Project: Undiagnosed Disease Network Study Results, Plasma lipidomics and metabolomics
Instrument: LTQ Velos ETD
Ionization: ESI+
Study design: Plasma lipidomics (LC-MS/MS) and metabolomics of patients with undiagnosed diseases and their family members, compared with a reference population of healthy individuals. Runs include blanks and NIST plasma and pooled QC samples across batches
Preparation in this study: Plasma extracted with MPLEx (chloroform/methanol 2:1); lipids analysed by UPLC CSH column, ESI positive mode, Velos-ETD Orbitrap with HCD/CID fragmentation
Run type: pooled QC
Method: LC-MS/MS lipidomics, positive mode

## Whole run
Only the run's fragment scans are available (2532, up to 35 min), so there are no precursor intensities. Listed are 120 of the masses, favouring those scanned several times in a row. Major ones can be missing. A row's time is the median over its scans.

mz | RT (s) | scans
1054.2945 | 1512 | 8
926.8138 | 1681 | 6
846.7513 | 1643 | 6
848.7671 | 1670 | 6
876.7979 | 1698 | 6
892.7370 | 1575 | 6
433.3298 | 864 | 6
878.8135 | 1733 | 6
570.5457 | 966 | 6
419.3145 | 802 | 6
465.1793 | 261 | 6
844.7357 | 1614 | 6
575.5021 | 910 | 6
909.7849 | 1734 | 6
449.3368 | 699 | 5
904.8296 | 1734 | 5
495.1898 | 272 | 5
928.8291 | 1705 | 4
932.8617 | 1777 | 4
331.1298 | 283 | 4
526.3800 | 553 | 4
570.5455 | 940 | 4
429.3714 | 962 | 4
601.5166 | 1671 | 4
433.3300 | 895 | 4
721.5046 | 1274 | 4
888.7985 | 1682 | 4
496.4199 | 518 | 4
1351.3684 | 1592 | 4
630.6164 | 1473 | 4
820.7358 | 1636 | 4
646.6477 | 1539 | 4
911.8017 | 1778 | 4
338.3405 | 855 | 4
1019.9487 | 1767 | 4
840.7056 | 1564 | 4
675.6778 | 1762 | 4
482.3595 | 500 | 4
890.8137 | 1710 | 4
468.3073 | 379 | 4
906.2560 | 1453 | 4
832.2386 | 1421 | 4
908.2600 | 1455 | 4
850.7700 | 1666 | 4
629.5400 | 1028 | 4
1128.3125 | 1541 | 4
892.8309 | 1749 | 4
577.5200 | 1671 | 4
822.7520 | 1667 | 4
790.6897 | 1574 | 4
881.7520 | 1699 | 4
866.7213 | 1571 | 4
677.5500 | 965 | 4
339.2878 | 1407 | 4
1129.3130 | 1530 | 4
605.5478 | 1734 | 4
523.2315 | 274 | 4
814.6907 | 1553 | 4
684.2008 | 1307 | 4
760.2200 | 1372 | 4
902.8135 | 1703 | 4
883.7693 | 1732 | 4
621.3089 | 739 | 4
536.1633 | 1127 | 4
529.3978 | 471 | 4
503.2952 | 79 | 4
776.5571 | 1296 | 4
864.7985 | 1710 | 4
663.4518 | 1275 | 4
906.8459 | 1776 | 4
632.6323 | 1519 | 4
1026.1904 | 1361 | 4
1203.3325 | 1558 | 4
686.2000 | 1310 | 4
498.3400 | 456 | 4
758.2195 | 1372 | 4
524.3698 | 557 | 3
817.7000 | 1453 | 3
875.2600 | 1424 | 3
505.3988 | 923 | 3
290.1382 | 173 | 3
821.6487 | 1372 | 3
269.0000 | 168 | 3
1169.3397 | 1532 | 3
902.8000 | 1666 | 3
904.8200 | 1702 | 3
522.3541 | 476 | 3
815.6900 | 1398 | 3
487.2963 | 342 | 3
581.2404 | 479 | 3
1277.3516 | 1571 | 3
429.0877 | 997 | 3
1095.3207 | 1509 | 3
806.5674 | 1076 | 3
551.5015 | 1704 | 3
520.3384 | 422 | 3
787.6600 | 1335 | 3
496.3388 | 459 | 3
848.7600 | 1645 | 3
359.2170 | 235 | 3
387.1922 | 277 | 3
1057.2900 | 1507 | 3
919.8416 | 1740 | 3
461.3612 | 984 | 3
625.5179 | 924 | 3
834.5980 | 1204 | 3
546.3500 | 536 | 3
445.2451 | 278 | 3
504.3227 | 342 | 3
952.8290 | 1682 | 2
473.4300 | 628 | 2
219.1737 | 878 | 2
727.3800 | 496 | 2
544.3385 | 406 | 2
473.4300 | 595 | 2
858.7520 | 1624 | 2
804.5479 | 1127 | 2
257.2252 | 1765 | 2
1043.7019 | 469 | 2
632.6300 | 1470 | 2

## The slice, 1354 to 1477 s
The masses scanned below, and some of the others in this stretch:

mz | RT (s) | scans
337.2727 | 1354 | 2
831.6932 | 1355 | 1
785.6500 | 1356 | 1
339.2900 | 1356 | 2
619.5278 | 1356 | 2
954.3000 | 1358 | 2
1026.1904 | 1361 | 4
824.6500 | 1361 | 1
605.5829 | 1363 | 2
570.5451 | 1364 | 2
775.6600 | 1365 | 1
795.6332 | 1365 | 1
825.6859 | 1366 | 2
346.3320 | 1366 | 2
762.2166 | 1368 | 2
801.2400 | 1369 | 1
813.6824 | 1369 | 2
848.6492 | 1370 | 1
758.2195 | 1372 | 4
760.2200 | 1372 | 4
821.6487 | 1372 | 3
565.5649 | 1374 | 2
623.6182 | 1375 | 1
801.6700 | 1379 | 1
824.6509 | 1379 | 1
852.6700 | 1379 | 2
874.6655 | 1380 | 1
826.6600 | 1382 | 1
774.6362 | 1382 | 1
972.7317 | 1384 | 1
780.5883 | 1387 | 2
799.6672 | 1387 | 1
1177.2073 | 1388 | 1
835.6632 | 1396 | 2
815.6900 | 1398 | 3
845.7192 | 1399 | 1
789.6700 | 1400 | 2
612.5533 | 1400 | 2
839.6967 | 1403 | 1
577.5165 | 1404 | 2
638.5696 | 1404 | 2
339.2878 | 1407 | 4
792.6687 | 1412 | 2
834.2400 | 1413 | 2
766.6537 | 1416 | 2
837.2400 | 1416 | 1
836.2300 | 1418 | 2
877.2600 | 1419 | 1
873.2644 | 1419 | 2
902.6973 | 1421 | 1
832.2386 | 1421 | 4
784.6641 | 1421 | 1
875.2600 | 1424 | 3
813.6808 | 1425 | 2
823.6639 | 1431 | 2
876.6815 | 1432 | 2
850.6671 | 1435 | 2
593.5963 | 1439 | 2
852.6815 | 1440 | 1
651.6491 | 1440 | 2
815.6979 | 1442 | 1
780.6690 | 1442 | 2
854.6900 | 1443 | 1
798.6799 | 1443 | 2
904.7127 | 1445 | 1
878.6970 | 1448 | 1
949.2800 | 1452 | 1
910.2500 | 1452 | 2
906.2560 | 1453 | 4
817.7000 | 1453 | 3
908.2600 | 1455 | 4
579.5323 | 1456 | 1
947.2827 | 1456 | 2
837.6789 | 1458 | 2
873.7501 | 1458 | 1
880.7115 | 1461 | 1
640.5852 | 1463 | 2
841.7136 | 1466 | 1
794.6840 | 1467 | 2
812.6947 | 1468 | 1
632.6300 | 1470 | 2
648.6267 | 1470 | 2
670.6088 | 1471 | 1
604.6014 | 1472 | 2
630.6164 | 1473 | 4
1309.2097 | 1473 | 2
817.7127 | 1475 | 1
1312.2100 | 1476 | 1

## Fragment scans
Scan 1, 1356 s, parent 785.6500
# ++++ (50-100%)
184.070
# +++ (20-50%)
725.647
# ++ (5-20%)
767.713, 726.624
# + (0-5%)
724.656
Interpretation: Best ion formula, uncertain: C45H90N2O6P+.

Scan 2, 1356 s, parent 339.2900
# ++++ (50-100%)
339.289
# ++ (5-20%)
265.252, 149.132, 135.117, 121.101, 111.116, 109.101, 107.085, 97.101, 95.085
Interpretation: C21H39O3+; most likely C21H40O4 as [M+H-H2O]+. No structure assigned.
Peaks:
  339.289 C21H39O3+ precursor
  265.252 C18H33O+ (C3H6O2 lost)
  149.132 C11H17+
  135.117 C10H15+
  121.101 C9H13+
  111.116 C8H15+
  109.101 C8H13+
  107.085 C8H11+
  97.101 C7H13+
  95.085 C7H11+

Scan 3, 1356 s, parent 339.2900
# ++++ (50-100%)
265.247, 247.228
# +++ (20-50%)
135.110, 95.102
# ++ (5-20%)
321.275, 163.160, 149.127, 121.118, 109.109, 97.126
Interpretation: Best ion formula, uncertain: C21H39O3+. This scan alone may not settle the call.

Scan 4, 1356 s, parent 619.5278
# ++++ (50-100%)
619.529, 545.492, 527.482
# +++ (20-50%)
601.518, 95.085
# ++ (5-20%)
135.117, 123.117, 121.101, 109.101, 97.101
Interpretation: C39H71O5+; most likely C39H70O5 as [M+H]+. No structure assigned.
Peaks:
  619.529 C39H71O5+ precursor
  601.518 C39H69O4+ (H2O lost)
  545.492 C36H65O3+ (C3H6O2 lost)
  527.482 C36H63O2+ (C3H8O3 lost)
  135.117 C10H15+
  123.117 C9H15+
  121.101 C9H13+
  109.101 C8H13+
  97.101 C7H13+
  95.085 C7H11+

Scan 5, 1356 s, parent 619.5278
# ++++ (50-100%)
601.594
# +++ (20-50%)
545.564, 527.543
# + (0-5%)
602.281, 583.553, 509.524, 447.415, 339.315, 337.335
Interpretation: Likely inorganic or metal-containing ion.

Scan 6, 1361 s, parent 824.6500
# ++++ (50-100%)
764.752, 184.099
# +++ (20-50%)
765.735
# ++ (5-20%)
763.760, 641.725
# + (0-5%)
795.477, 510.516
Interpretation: Best ion formula, uncertain: C48H91NO7P+. This scan alone may not settle the call. Much of the strong signal is not assigned to this ion.

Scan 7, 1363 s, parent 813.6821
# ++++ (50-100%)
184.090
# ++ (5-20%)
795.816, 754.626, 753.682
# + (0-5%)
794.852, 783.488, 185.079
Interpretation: Best ion formula, uncertain: C47H94N2O6P+. This scan alone may not settle the call.

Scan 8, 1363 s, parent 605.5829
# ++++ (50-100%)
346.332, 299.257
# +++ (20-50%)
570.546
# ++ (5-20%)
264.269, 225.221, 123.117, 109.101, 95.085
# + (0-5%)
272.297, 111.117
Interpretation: Likely inorganic or metal-containing ion. This scan alone may not settle the call.

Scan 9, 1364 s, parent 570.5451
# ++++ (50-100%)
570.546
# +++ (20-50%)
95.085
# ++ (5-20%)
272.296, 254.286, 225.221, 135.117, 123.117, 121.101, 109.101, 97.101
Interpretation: By mass alone: 135.117 C10H15+, 123.117 C9H15+, 121.101 C9H13+, 109.101 C8H13+, 97.101 C7H13+, 95.085 C7H11+. No confident formula. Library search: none.

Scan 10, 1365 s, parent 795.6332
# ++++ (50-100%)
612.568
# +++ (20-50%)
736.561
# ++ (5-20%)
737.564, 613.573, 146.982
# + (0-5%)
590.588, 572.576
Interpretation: C44H89N2NaO6P+; most likely C44H89N2O6P as [M+Na]+. No structure assigned.
Peaks:
  736.561 C41H80NNaO6P+ (C3H9N lost)
  146.982 C2H5NaO4P+

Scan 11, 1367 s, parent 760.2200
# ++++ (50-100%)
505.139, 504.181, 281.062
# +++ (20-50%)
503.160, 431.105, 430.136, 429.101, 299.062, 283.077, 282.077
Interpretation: Likely siloxane background ion. This scan alone may not settle the call.

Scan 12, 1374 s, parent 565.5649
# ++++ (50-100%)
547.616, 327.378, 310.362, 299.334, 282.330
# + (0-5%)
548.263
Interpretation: Composition C36H73N2O2+; not identified further. This scan alone may not settle the call.

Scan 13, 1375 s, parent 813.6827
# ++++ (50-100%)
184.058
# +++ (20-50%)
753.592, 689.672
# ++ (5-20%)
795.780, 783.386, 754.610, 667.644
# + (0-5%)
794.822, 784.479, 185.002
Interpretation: Best ion formula, uncertain: C47H94N2O6P+. This scan alone may not settle the call. Much of the strong signal is not assigned to this ion.

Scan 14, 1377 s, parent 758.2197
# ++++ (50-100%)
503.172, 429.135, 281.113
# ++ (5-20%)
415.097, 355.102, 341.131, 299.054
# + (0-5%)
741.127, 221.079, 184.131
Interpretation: Likely siloxane background ion. This scan alone may not settle the call.

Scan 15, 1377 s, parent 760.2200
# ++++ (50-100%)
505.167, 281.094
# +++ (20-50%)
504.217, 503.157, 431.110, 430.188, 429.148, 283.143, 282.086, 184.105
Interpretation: Likely siloxane background ion. This scan alone may not settle the call.

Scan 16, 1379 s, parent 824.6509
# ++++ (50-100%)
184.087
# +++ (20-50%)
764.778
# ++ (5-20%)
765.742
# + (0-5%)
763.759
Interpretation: Best ion formula, uncertain: C48H91NO7P+. This scan alone may not settle the call.

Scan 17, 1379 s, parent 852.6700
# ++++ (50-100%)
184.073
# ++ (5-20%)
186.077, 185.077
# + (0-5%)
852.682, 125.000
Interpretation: A weak lead: PC O-42:5, C50H92NO7P, [M+H]+. What was isolated is the M+2 isotope of that ion.

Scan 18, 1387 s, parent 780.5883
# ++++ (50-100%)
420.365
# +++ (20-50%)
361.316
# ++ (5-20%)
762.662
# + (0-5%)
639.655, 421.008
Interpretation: Best ion formula, uncertain: C45H83NO7P+. This scan alone may not settle the call.

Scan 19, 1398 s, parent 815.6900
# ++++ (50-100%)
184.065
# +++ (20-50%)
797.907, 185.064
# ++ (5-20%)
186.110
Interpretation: A weak lead: SM 42:2;O2, C47H93N2O6P, [M+H]+. What was isolated is the M+2 isotope of that ion.

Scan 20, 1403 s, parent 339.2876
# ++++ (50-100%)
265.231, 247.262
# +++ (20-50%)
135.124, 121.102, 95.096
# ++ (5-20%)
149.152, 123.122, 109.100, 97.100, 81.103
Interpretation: Composition C21H39O3+; not identified further. This scan alone may not settle the call.

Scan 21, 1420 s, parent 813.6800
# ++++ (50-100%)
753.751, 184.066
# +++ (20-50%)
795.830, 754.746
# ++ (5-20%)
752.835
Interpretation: Best ion formula, uncertain: C47H94N2O6P+. This scan alone may not settle the call. Much of the strong signal is not assigned to this ion.

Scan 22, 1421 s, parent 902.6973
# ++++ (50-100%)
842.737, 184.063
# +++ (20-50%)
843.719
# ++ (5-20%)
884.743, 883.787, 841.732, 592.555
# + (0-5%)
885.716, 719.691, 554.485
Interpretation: Best ion formula, uncertain: C54H97NO7P+. This scan alone may not settle the call.

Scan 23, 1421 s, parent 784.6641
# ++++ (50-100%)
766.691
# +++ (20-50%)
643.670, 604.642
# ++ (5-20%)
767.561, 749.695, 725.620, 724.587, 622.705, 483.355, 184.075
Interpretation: Best ion formula, uncertain: C46H90NO8+.

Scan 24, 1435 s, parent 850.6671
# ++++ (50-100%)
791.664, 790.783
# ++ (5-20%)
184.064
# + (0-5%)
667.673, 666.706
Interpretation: Best ion formula, uncertain: C50H93NO7P+.
Peaks:
  791.664 C49H92O5P+ (CHNO2 lost)
  667.673 C47H87O+

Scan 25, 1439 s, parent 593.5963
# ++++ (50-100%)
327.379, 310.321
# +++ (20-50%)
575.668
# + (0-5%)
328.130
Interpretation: Composition C38H77N2O2+; not identified further. This scan alone may not settle the call. Much of the strong signal is not assigned to this ion.

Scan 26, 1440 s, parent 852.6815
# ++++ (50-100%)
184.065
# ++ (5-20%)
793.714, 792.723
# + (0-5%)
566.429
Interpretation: Best ion formula, uncertain: C50H95NO7P+. This scan alone may not settle the call.

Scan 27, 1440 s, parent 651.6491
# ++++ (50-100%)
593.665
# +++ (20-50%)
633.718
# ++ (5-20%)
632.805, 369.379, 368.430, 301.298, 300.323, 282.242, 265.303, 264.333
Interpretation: Likely inorganic or metal-containing ion. This scan alone may not settle the call.

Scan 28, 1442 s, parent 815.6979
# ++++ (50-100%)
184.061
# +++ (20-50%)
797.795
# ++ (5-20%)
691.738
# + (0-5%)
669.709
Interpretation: Composition C47H96N2O6P+; not identified further.

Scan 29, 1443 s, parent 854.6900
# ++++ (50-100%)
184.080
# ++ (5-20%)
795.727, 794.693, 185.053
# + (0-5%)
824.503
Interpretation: Best ion formula, uncertain: C50H95NO7P+. What was isolated is the M+2 isotope of that ion.

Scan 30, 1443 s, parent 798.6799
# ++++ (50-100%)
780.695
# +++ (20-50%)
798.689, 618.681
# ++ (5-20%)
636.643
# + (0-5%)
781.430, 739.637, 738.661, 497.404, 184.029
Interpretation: Best ion formula, uncertain: C47H92NO8+. This scan alone may not settle the call. Much of the strong signal is not assigned to this ion.

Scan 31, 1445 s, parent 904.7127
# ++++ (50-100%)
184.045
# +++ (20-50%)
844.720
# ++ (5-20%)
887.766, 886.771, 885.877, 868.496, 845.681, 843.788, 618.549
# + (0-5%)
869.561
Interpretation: Best ion formula, uncertain: C54H99NO7P+. This scan alone may not settle the call.

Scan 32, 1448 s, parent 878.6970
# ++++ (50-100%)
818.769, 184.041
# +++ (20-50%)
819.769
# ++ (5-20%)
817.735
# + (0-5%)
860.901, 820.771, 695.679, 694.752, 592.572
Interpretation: Best ion formula, uncertain: C52H97NO7P+. This scan alone may not settle the call. Much of the strong signal is not assigned to this ion.

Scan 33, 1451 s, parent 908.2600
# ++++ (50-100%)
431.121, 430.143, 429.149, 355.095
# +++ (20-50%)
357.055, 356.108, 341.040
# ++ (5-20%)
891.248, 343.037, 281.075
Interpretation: Likely siloxane background ion. This scan alone may not settle the call.

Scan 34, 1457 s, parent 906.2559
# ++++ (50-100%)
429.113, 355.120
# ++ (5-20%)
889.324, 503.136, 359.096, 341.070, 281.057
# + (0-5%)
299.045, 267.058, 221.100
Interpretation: Likely siloxane background ion. This scan alone may not settle the call.

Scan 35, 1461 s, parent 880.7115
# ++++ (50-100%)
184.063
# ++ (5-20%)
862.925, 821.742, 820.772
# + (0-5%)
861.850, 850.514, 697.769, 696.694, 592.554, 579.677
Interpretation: Best ion formula, uncertain: C52H99NO7P+. This scan alone may not settle the call. Much of the strong signal is not assigned to this ion.

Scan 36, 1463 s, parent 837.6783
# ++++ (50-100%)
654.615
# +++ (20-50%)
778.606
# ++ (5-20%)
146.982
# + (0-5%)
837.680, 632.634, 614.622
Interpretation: Likely the lipid SM 42:1;O2 (C47H95N2O6P, [M+Na]+).
Peaks:
  837.680 C47H95N2NaO6P+ precursor
  778.606 C44H86NNaO6P+ (C3H9N lost)
  146.982 C2H5NaO4P+

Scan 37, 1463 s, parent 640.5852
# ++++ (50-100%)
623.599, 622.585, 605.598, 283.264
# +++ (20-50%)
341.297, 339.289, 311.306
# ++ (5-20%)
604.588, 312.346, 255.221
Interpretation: Composition C39H78NO5+; not identified further.

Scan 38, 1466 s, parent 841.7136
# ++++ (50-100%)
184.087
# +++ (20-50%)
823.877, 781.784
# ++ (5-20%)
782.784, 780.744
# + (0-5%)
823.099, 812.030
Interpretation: Likely the lipid SM 44:2;O2 (C49H97N2O6P, [M+H]+). This scan alone may not settle the call.
Peaks:
  184.087 C13H12O+•

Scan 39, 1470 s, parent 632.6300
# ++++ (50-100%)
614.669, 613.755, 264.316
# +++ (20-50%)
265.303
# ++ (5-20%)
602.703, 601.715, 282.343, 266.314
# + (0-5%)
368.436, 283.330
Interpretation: Likely inorganic or metal-containing ion.

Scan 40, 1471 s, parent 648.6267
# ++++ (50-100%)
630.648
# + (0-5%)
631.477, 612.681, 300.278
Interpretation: Best ion formula, uncertain: C42H82NO3+. This scan alone may not settle the call. Much of the strong signal is not assigned to this ion.

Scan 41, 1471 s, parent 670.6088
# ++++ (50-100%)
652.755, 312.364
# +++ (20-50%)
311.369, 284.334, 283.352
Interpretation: Composition C42H81NNaO3+; not identified further. This ion alone may not settle the call.

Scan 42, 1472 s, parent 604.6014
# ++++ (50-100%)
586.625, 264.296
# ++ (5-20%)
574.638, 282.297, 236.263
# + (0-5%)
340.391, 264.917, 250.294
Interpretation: Best ion formula, uncertain: C40H78NO2+. This scan alone may not settle the call. Much of the strong signal is not assigned to this ion.

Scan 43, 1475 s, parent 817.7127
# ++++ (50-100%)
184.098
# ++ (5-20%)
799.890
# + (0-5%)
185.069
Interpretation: C47H98N2O6P+; most likely C47H97N2O6P as [M+H]+. No structure assigned. Likely class: Sphingolipids. This scan alone may not settle the call.
Peaks:
  184.098 C12H12N2+•

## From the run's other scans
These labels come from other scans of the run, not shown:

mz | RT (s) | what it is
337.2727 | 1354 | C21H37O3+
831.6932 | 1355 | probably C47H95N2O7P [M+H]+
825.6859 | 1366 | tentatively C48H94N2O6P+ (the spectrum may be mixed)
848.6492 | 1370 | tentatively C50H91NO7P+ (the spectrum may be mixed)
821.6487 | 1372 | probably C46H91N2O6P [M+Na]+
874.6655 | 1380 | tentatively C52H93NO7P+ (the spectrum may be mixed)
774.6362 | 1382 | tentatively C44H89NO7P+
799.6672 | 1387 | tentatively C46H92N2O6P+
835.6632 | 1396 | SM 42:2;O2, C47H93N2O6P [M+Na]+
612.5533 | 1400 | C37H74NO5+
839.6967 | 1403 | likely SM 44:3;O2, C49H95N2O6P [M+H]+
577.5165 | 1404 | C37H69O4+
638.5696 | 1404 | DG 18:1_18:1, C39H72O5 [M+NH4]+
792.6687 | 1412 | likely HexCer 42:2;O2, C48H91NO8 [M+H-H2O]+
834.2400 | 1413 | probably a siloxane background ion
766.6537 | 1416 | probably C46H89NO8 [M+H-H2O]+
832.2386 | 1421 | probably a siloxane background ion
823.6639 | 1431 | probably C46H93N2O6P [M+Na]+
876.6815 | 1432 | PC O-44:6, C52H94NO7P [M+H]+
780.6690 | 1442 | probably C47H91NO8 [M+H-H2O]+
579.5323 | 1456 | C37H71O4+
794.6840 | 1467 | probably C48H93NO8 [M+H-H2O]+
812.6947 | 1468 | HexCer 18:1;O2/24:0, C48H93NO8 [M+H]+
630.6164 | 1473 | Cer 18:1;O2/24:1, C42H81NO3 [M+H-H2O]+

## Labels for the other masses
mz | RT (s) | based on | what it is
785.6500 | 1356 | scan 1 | tentatively C45H90N2O6P+
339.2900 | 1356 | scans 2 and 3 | probably C21H40O4 [M+H-H2O]+
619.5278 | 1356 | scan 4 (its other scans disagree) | probably C39H70O5 [M+H]+
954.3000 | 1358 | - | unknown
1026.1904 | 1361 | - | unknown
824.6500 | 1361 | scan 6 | tentatively C48H91NO7P+ (the spectrum may be mixed)
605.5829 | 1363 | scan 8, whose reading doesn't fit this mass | unknown
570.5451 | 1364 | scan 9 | unknown
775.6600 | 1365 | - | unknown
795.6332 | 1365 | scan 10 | probably C44H89N2O6P [M+Na]+
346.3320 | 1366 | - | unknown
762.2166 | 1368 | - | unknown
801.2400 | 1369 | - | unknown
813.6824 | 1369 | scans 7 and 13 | tentatively C47H94N2O6P+
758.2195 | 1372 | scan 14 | probably a siloxane background ion
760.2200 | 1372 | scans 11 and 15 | probably a siloxane background ion
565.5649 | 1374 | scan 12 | probably C36H73N2O2+
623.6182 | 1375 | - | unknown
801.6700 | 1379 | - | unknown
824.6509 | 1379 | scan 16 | tentatively C48H91NO7P+
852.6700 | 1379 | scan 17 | perhaps an isotope peak of C50H93NO7P+
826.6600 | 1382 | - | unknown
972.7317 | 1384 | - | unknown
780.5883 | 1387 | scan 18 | tentatively C45H83NO7P+
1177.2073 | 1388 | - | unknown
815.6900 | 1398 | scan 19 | perhaps an isotope peak of C47H94N2O6P+
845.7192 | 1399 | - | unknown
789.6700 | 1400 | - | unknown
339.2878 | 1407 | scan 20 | probably C21H39O3+
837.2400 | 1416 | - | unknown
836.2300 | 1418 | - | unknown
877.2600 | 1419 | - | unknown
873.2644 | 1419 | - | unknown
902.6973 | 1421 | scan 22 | tentatively C54H97NO7P+
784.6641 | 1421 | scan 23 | tentatively C46H90NO8+
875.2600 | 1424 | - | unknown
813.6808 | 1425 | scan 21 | tentatively C47H94N2O6P+ (the spectrum may be mixed)
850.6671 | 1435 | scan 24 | tentatively C50H93NO7P+
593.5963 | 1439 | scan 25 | probably C38H77N2O2+ (the spectrum may be mixed)
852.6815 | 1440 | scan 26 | tentatively C50H95NO7P+
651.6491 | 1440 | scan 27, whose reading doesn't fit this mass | unknown
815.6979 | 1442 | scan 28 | probably C47H96N2O6P+
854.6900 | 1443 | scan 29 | perhaps an isotope peak of C50H95NO7P+
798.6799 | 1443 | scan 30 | tentatively C47H92NO8+ (the spectrum may be mixed)
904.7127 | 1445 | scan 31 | tentatively C54H99NO7P+
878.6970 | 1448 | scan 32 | tentatively C52H97NO7P+ (the spectrum may be mixed)
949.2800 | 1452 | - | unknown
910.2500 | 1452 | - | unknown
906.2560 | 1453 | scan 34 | probably a siloxane background ion
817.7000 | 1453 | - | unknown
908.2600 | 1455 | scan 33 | probably a siloxane background ion
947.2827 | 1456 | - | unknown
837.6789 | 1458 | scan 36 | likely SM 42:1;O2, C47H95N2O6P [M+Na]+
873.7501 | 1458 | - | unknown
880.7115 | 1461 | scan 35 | tentatively C52H99NO7P+ (the spectrum may be mixed)
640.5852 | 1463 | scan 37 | probably C39H78NO5+
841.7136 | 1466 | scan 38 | likely SM 44:2;O2, C49H97N2O6P [M+H]+
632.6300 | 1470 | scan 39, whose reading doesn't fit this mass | unknown
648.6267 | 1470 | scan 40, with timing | probably [M+H]+ of the molecule that gives 630.6164 (Cer 18:1;O2/24:1)
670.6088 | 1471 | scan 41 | probably C42H81NNaO3+
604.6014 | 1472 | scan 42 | tentatively C40H78NO2+ (the spectrum may be mixed)
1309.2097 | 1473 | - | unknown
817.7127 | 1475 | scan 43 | probably C47H97N2O6P [M+H]+
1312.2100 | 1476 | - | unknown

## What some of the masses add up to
- At 1473 s, 2 masses probably come from one molecule, Cer 18:1;O2/24:1 (C42H81NO3): 630.6164 [M+H-H2O]+ and 648.6267 [M+H]+.